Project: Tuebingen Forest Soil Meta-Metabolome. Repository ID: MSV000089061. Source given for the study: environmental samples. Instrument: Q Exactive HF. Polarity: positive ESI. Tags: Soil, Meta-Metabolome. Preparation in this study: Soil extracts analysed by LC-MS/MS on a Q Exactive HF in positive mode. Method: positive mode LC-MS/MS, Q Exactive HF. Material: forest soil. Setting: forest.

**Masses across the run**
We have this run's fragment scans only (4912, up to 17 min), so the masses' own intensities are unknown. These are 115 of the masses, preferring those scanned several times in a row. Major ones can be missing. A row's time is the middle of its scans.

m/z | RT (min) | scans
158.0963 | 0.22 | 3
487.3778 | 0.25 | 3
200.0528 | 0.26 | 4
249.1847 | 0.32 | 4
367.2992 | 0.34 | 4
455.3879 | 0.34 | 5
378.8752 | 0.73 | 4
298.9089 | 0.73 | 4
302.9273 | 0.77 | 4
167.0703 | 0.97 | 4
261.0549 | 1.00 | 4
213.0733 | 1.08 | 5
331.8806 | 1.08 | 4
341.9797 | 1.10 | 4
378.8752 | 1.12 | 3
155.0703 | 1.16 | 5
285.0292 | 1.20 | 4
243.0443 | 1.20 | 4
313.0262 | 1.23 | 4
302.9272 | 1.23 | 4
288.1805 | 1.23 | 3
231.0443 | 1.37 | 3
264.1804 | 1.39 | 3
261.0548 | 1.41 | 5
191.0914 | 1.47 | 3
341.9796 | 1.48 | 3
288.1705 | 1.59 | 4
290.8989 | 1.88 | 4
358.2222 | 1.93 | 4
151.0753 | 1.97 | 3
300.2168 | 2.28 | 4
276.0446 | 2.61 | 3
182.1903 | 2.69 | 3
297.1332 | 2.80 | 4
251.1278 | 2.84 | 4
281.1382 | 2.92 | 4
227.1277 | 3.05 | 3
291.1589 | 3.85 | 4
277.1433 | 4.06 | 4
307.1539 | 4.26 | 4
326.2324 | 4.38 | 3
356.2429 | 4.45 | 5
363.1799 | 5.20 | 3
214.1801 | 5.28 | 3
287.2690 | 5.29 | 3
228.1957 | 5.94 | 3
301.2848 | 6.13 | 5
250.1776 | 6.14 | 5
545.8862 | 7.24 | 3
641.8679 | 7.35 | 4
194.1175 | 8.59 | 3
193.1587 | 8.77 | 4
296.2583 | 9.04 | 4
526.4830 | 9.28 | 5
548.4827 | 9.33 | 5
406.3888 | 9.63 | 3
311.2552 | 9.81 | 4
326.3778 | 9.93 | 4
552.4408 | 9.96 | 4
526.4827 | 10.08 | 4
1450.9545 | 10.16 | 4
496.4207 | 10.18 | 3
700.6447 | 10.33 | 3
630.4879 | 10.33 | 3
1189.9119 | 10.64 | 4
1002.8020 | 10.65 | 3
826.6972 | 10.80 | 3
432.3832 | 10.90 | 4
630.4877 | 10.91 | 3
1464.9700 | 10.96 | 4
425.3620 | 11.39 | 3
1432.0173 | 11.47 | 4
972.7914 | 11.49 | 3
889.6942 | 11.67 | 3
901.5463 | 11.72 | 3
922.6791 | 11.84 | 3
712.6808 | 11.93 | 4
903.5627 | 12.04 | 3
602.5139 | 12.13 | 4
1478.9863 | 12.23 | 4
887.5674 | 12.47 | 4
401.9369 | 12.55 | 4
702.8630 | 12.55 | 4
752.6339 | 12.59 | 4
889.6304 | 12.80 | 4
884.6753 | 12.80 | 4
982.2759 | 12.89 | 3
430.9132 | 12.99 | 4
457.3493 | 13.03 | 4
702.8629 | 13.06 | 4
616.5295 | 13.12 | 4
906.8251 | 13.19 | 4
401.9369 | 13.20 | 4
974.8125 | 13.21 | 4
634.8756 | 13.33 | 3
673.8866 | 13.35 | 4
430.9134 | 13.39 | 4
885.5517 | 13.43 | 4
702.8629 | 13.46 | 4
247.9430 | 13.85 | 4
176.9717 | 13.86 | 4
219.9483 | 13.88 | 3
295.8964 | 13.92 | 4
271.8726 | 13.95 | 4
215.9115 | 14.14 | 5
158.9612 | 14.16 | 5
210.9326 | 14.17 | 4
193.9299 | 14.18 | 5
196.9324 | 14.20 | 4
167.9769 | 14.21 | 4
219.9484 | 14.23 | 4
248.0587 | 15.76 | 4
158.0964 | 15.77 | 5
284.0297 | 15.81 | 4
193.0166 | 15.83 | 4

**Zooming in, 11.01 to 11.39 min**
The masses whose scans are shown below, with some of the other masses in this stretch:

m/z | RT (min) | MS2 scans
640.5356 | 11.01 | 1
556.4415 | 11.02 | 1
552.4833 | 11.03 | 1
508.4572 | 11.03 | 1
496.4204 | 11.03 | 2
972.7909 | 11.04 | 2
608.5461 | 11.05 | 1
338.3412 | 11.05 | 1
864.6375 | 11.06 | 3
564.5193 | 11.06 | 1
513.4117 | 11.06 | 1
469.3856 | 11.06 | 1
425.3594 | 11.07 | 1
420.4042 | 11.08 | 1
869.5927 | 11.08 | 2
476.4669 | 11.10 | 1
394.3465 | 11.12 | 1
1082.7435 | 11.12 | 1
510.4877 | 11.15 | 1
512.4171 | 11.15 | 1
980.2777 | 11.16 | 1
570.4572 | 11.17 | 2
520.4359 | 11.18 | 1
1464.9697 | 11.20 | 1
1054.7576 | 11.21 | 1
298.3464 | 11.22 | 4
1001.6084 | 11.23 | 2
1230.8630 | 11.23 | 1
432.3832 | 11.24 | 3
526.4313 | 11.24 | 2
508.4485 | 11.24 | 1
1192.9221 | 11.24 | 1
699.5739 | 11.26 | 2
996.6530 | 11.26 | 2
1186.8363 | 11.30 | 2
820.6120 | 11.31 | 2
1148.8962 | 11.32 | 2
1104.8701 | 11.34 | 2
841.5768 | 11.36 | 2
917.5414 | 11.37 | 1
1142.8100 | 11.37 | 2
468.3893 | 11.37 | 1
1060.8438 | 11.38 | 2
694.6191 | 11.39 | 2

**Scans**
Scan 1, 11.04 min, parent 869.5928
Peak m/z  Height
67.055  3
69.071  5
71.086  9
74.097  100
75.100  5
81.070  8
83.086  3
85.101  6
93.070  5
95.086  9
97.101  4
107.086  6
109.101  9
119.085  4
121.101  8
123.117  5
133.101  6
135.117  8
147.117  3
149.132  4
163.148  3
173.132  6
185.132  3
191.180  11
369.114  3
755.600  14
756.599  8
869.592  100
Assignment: Low-mass fragments fit 135.117 C10H15+, 109.101 C8H13+, 107.086 C8H11+, 95.086 C7H11+, 93.070 C7H9+, 85.101 C6H13+, 81.070 C6H9+, 74.097 C4H12N+.

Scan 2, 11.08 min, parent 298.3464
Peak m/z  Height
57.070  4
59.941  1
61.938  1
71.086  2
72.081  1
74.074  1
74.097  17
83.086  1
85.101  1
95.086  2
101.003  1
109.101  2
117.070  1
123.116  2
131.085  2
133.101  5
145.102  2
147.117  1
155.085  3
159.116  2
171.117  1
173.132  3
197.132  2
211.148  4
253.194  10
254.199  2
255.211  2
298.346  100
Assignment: Ion formula C20H44N+; adduct and structure open.

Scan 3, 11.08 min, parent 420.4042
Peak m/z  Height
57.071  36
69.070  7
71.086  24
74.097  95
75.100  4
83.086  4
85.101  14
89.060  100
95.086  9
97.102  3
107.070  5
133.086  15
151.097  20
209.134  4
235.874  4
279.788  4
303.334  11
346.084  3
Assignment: Ion formula C24H54NO4+; adduct and structure open. Confidence 0.98. Class: Organooxygen compounds.
Peak formulas, by exact mass:
  m/z 151.097 C6H15O4+
  m/z 107.070 C4H11O3+
  m/z 95.086 C7H11+
  m/z 85.101 C6H13+
  m/z 83.086 C6H11+
  m/z 71.086 C5H11+
  m/z 69.070 C5H9+
  m/z 57.071 C4H9+

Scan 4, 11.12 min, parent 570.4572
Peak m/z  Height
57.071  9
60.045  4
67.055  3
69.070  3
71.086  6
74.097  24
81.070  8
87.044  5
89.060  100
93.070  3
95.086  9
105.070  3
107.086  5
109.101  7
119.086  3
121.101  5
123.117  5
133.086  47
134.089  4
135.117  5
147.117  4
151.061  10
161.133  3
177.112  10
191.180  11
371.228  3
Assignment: Tentative composition C29H64NO9+. Confidence 0.82. Class: Organooxygen compounds. This scan alone may not settle the call.
Peak formulas, by exact mass:
  m/z 191.180 C14H23+
  m/z 177.112 C8H17O4+
  m/z 151.061 C5H11O5+
  m/z 147.117 C11H15+
  m/z 135.117 C10H15+
  m/z 123.117 C9H15+
  m/z 109.101 C8H13+
  m/z 107.086 C8H11+
  m/z 95.086 C7H11+
  m/z 89.060 C4H9O2+
  m/z 87.044 C4H7O2+
  m/z 81.070 C6H9+
  m/z 71.086 C5H11+
  m/z 57.071 C4H9+

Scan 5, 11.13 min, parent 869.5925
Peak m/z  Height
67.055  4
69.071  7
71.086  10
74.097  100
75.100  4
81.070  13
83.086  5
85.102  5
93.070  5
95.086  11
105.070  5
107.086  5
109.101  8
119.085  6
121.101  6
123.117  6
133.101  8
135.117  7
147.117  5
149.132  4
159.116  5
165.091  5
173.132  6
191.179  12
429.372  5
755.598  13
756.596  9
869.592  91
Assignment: Low-mass fragments fit 135.117 C10H15+, 123.117 C9H15+, 119.085 C9H11+, 109.101 C8H13+, 107.086 C8H11+, 105.070 C8H9+, 95.086 C7H11+, 85.102 C6H13+, 81.070 C6H9+, 74.097 C4H12N+, 71.086 C5H11+.

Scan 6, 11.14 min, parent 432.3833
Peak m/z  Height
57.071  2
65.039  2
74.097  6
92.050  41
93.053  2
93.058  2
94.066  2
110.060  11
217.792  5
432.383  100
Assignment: Tentatively the lipid FA 22:0 ester of 3-pyridinemethanol (C28H49NO2, [M+H]+). Confidence 0.51.
Peak formulas, by exact mass:
  m/z 432.383 C28H50NO2+ (precursor)
  m/z 110.060 C6H8NO+
  m/z 94.066 C6H8N+
  m/z 92.050 C6H6N+
  m/z 74.097 C4H12N+
  m/z 57.071 C4H9+

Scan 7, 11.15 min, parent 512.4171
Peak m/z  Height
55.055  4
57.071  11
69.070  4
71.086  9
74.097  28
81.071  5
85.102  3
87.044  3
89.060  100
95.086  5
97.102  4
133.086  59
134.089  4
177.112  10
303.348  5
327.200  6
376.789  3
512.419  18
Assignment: Tentative composition C26H58NO8+. Confidence 0.89.
Peak formulas, by exact mass:
  m/z 512.419 C26H58NO8+ (precursor)
  m/z 177.112 C8H17O4+
  m/z 95.086 C7H11+
  m/z 89.060 C4H9O2+
  m/z 81.071 C6H9+
  m/z 71.086 C5H11+
  m/z 69.070 C5H9+
  m/z 57.071 C4H9+
  m/z 55.055 C4H7+

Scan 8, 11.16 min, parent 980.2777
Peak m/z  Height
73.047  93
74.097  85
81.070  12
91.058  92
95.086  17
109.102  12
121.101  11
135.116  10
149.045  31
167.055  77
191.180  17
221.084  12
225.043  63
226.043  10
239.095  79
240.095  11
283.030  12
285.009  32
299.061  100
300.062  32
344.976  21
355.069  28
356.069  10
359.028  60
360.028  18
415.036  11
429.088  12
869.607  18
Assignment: Reads as siloxane background ion. Confidence 0.95.

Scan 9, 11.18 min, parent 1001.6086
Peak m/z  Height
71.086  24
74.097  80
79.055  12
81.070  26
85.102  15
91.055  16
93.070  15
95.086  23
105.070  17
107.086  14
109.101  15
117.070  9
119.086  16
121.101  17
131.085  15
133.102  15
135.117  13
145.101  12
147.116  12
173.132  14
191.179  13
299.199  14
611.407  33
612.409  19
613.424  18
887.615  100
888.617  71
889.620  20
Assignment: Low-mass fragments fit 173.132 C13H17+, 145.101 C11H13+, 135.117 C10H15+, 119.086 C9H11+, 117.070 C9H9+, 109.101 C8H13+, 107.086 C8H11+, 105.070 C8H9+, 95.086 C7H11+, 93.070 C7H9+, 91.055 C7H7+, 81.070 C6H9+, 79.055 C6H7+, 74.097 C4H12N+, 71.086 C5H11+.

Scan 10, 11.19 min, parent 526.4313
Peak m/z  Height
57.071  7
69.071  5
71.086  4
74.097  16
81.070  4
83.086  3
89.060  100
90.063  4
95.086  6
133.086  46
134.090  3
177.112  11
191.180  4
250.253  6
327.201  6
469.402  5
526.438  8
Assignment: Tentative composition C27H60NO8+. Confidence 0.62. Class: Organooxygen compounds.
Structure candidates for C27H56O8 [M+NH4]+, most likely first:
  CCCCCCCCCCCCCOCCOCCOCCOCCOCCOCCOCCO: 24%
  CC(C)CCCCCCCCCCOCCOCCOCCOCCOCCOCCOCCO: 3%
  CCCCCCCCCCCC(C)OCCOCCOCCOCCOCCOCCOCCO (in silico): 3%
  not listed: 70%
Peak formulas, by exact mass:
  m/z 526.438 C27H60NO8+ (precursor)
  m/z 250.253 C17H32N+
  m/z 95.086 C7H11+
  m/z 81.070 C6H9+
  m/z 71.086 C5H11+
  m/z 69.071 C5H9+
  m/z 57.071 C4H9+

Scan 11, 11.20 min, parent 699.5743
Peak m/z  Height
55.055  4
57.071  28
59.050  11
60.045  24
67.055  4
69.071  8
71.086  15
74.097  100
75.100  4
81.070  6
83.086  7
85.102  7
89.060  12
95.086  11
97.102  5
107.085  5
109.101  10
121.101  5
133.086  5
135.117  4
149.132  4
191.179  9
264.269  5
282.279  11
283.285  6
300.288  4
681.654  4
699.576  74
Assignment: Tentative composition C39H80NaO8+. Another ion of the same compound would help confirm this.

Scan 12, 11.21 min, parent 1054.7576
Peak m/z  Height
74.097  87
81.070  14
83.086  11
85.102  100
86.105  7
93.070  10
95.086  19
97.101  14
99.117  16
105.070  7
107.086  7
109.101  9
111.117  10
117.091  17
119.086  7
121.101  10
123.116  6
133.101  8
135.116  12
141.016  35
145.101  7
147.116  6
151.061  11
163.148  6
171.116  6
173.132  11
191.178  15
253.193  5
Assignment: Low-mass fragments fit 151.061 C5H11O5+, 145.101 C11H13+, 119.086 C9H11+, 117.091 C6H13O2+, 111.117 C8H15+, 105.070 C8H9+, 99.117 C7H15+, 97.101 C7H13+, 95.086 C7H11+, 93.070 C7H9+, 85.102 C6H13+, 83.086 C6H11+, 81.070 C6H9+, 74.097 C4H12N+.

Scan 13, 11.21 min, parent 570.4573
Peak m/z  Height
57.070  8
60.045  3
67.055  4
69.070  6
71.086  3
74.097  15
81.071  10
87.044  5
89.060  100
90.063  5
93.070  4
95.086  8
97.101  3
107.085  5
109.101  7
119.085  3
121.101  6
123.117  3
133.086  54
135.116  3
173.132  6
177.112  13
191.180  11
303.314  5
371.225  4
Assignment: Tentative composition C29H64NO9+. Confidence 0.83.
Structure candidates for C29H60O9 [M+NH4]+, most likely first:
  CCCCCCCCCCCCCOCCOCCOCCOCCOCCOCCOCCOCCO: 19%
  not listed: 81%
Peak formulas, by exact mass:
  m/z 191.180 C14H23+
  m/z 177.112 C8H17O4+
  m/z 109.101 C8H13+
  m/z 107.085 C8H11+
  m/z 95.086 C7H11+
  m/z 93.070 C7H9+
  m/z 89.060 C4H9O2+
  m/z 87.044 C4H7O2+
  m/z 81.071 C6H9+
  m/z 69.070 C5H9+
  m/z 57.070 C4H9+

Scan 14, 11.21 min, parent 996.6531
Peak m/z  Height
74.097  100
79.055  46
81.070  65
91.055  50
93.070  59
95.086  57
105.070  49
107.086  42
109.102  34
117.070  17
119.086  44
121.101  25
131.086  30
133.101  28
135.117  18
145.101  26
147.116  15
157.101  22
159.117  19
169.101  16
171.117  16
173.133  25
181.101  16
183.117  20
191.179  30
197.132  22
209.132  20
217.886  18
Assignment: Low-mass fragments fit 173.133 C13H17+, 159.117 C12H15+, 145.101 C11H13+, 135.117 C10H15+, 131.086 C10H11+, 119.086 C9H11+, 117.070 C9H9+, 109.102 C8H13+, 107.086 C8H11+, 105.070 C8H9+, 95.086 C7H11+, 93.070 C7H9+, 91.055 C7H7+, 81.070 C6H9+, 79.055 C6H7+, 74.097 C4H12N+.

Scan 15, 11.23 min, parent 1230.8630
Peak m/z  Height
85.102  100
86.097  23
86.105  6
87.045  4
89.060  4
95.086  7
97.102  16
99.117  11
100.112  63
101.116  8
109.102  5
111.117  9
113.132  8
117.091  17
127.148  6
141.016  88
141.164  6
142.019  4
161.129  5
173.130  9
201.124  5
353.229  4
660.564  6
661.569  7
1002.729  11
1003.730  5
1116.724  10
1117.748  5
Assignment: Low-mass fragments fit 161.129 C7H17N2O2+, 141.164 C10H21+, 127.148 C9H19+, 117.091 C6H13O2+, 113.132 C8H17+, 111.117 C8H15+, 109.102 C8H13+, 100.112 C6H14N+, 99.117 C7H15+, 97.102 C7H13+, 95.086 C7H11+, 86.097 C5H12N+, 85.102 C6H13+.

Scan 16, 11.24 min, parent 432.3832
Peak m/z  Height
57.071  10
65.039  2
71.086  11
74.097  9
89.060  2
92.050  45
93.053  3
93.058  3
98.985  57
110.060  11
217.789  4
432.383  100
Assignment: Likely formula C28H49NO2 ([M+H]+, ion C28H50NO2+). Confidence 0.90.
Structure candidates for C28H49NO2 [M+H]+, most likely first:
  pyridin-3-ylmethyl docosanoate, CCCCCCCCCCCCCCCCCCCCCC(=O)OCc1cccnc1: 23%
  not listed: 77%
Peak formulas, by exact mass:
  m/z 432.383 C28H50NO2+ (precursor)
  m/z 110.060 C6H8NO+
  m/z 92.050 C6H6N+
  m/z 74.097 C4H12N+
  m/z 71.086 C5H11+
  m/z 57.071 C4H9+

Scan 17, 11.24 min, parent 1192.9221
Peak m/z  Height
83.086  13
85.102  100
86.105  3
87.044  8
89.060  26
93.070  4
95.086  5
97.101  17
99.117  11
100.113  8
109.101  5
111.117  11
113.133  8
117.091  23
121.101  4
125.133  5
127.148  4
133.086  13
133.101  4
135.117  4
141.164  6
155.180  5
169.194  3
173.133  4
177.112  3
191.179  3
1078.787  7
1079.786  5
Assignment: Low-mass fragments fit 155.180 C11H23+, 141.164 C10H21+, 125.133 C9H17+, 117.091 C6H13O2+, 113.133 C8H17+, 111.117 C8H15+, 109.101 C8H13+, 99.117 C7H15+, 97.101 C7H13+, 95.086 C7H11+, 89.060 C4H9O2+, 87.044 C4H7O2+, 85.102 C6H13+, 83.086 C6H11+.

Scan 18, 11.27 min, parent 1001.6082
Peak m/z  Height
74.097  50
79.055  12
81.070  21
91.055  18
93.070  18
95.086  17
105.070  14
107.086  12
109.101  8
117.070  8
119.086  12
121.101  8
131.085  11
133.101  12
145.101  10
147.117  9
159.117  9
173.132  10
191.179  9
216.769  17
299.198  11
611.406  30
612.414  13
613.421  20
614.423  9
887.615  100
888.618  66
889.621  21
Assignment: Low-mass fragments fit 159.117 C12H15+, 147.117 C11H15+, 145.101 C11H13+, 131.085 C10H11+, 119.086 C9H11+, 117.070 C9H9+, 109.101 C8H13+, 107.086 C8H11+, 105.070 C8H9+, 95.086 C7H11+, 93.070 C7H9+, 91.055 C7H7+, 81.070 C6H9+, 79.055 C6H7+, 74.097 C4H12N+.

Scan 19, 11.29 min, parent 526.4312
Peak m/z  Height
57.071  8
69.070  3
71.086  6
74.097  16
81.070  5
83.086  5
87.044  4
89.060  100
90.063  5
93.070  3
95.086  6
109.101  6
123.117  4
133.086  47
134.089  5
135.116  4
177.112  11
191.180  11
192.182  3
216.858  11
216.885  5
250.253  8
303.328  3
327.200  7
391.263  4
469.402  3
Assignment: Tentative composition C27H60NO8+. Confidence 0.62.
Structure candidates for C27H56O8 [M+NH4]+, most likely first:
  CCCCCCCCCCCCCOCCOCCOCCOCCOCCOCCOCCO: 24%
  CC(C)CCCCCCCCCCOCCOCCOCCOCCOCCOCCOCCO: 3%
  CCCCCCCCCCCC(C)OCCOCCOCCOCCOCCOCCOCCO (in silico): 3%
  not listed: 70%
Peak formulas, by exact mass:
  m/z 250.253 C17H32N+
  m/z 191.180 C14H23+
  m/z 135.116 C10H15+
  m/z 109.101 C8H13+
  m/z 95.086 C7H11+
  m/z 87.044 C4H7O2+
  m/z 83.086 C6H11+
  m/z 81.070 C6H9+
  m/z 71.086 C5H11+
  m/z 57.071 C4H9+

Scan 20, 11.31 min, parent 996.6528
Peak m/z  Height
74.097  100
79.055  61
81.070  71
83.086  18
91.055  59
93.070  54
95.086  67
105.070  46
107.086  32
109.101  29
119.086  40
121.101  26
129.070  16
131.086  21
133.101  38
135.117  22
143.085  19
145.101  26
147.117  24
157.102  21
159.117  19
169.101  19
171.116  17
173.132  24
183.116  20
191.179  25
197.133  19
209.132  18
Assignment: Low-mass fragments fit 159.117 C12H15+, 157.102 C12H13+, 147.117 C11H15+, 145.101 C11H13+, 143.085 C11H11+, 135.117 C10H15+, 131.086 C10H11+, 119.086 C9H11+, 109.101 C8H13+, 107.086 C8H11+, 105.070 C8H9+, 95.086 C7H11+, 93.070 C7H9+, 91.055 C7H7+, 83.086 C6H11+, 81.070 C6H9+, 79.055 C6H7+, 74.097 C4H12N+.

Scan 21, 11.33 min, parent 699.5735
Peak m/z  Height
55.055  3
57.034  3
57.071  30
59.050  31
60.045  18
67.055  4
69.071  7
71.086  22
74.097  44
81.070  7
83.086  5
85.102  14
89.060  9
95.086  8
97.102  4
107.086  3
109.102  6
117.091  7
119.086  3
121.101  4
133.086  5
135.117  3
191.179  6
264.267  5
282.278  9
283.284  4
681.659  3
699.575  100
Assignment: Likely formula C39H80O8 ([M+Na]+, ion C39H80NaO8+). Another ion of the same compound would help confirm this. Confidence 0.83.
Peak formulas, by exact mass:
  m/z 699.575 C39H80NaO8+ (precursor)
  m/z 135.117 C10H15+
  m/z 119.086 C9H11+
  m/z 117.091 C6H13O2+
  m/z 109.102 C8H13+
  m/z 107.086 C8H11+
  m/z 97.102 C7H13+
  m/z 95.086 C7H11+
  m/z 85.102 C6H13+
  m/z 83.086 C6H11+
  m/z 81.070 C6H9+
  m/z 71.086 C5H11+
  m/z 69.071 C5H9+
  m/z 67.055 C5H7+
  m/z 59.050 C3H7O+
  m/z 57.071 C4H9+
  m/z 57.034 C3H5O+
  m/z 55.055 C4H7+

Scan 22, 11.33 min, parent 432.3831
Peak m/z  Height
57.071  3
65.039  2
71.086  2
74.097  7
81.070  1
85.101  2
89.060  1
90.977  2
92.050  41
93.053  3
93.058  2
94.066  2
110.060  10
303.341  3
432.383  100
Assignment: Tentatively the lipid FA 22:0 ester of 3-pyridinemethanol (C28H49NO2, [M+H]+). Confidence 0.51.
Peak formulas, by exact mass:
  m/z 432.383 C28H50NO2+ (precursor)
  m/z 110.060 C6H8NO+
  m/z 94.066 C6H8N+
  m/z 92.050 C6H6N+
  m/z 74.097 C4H12N+
  m/z 71.086 C5H11+
  m/z 65.039 C5H5+
  m/z 57.071 C4H9+

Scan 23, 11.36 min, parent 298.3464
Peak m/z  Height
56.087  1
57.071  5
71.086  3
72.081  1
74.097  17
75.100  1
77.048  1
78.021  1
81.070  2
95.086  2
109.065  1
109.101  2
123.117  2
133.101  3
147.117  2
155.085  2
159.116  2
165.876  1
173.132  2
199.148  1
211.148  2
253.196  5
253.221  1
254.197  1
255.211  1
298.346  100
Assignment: Ion formula C20H44N+; adduct and structure open. This scan alone may not settle the call. Confidence 0.96.
Peak formulas, by exact mass:
  m/z 298.346 C20H44N+ (precursor)
  m/z 74.097 C4H12N+
  m/z 72.081 C4H10N+
  m/z 71.086 C5H11+
  m/z 57.071 C4H9+

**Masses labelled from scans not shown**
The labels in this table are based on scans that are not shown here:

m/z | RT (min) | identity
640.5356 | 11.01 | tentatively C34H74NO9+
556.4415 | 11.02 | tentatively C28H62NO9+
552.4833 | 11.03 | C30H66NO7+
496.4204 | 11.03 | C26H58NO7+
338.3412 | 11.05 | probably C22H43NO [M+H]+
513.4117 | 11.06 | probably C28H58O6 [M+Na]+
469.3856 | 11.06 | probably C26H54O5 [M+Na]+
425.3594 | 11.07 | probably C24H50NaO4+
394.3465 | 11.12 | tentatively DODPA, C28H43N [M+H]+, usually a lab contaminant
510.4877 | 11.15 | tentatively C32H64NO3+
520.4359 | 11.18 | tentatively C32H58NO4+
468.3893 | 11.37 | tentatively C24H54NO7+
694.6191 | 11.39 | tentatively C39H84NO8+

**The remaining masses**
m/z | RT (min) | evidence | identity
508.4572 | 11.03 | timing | probably [M+NH4]+ of the molecule that gives 513.4117 (C28H58O6)
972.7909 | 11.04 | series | probably a PEG-type polymer or detergent, one of a series 44.026 Da apart in neutral mass
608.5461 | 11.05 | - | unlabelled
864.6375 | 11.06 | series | probably a PEG-type polymer or detergent, one of a series 44.026 Da apart in neutral mass
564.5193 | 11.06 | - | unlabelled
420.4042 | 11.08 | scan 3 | C24H54NO4+
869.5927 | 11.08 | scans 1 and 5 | unlabelled
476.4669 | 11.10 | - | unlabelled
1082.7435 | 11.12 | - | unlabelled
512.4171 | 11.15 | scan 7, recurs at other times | tentatively C26H58NO8+ (perhaps background, or a peak's tail)
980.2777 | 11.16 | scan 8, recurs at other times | probably a siloxane background ion (perhaps background, or a peak's tail)
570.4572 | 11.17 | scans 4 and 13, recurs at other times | tentatively C29H64NO9+ (perhaps background, or a peak's tail)
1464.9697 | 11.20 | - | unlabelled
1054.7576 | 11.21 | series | probably a PEG-type polymer or detergent, one of a series 44.026 Da apart in neutral mass
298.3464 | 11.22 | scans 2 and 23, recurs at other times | probably C20H44N+ (perhaps background, or a peak's tail)
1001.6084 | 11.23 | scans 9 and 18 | unlabelled
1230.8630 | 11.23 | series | probably a PEG-type polymer or detergent, one of a series 44.026 Da apart in neutral mass
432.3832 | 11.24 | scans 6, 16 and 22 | tentatively FA 22:0 ester of 3-pyridinemethanol, C28H49NO2 [M+H]+
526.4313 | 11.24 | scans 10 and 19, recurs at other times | tentatively C27H60NO8+ (perhaps background, or a peak's tail)
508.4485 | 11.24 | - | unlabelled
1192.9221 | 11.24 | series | probably a PEG-type polymer or detergent, one of a series 44.026 Da apart in neutral mass
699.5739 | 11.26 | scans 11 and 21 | probably C39H80O8 [M+Na]+
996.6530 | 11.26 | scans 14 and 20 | unlabelled
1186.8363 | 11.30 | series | probably a PEG-type polymer or detergent, one of a series 44.026 Da apart in neutral mass
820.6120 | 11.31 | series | probably a PEG-type polymer or detergent, one of a series 44.026 Da apart in neutral mass
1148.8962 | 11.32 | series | probably a PEG-type polymer or detergent, one of a series 44.026 Da apart in neutral mass
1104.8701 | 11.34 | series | probably a PEG-type polymer or detergent, one of a series 44.026 Da apart in neutral mass
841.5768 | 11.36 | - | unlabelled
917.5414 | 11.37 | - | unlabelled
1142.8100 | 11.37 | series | probably a PEG-type polymer or detergent, one of a series 44.026 Da apart in neutral mass
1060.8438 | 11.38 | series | probably a PEG-type polymer or detergent, one of a series 44.026 Da apart in neutral mass

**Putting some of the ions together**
- At 11.06 min, 2 masses probably come from one molecule, C28H58O6: 513.4117 [M+Na]+ and 508.4572 [M+NH4]+.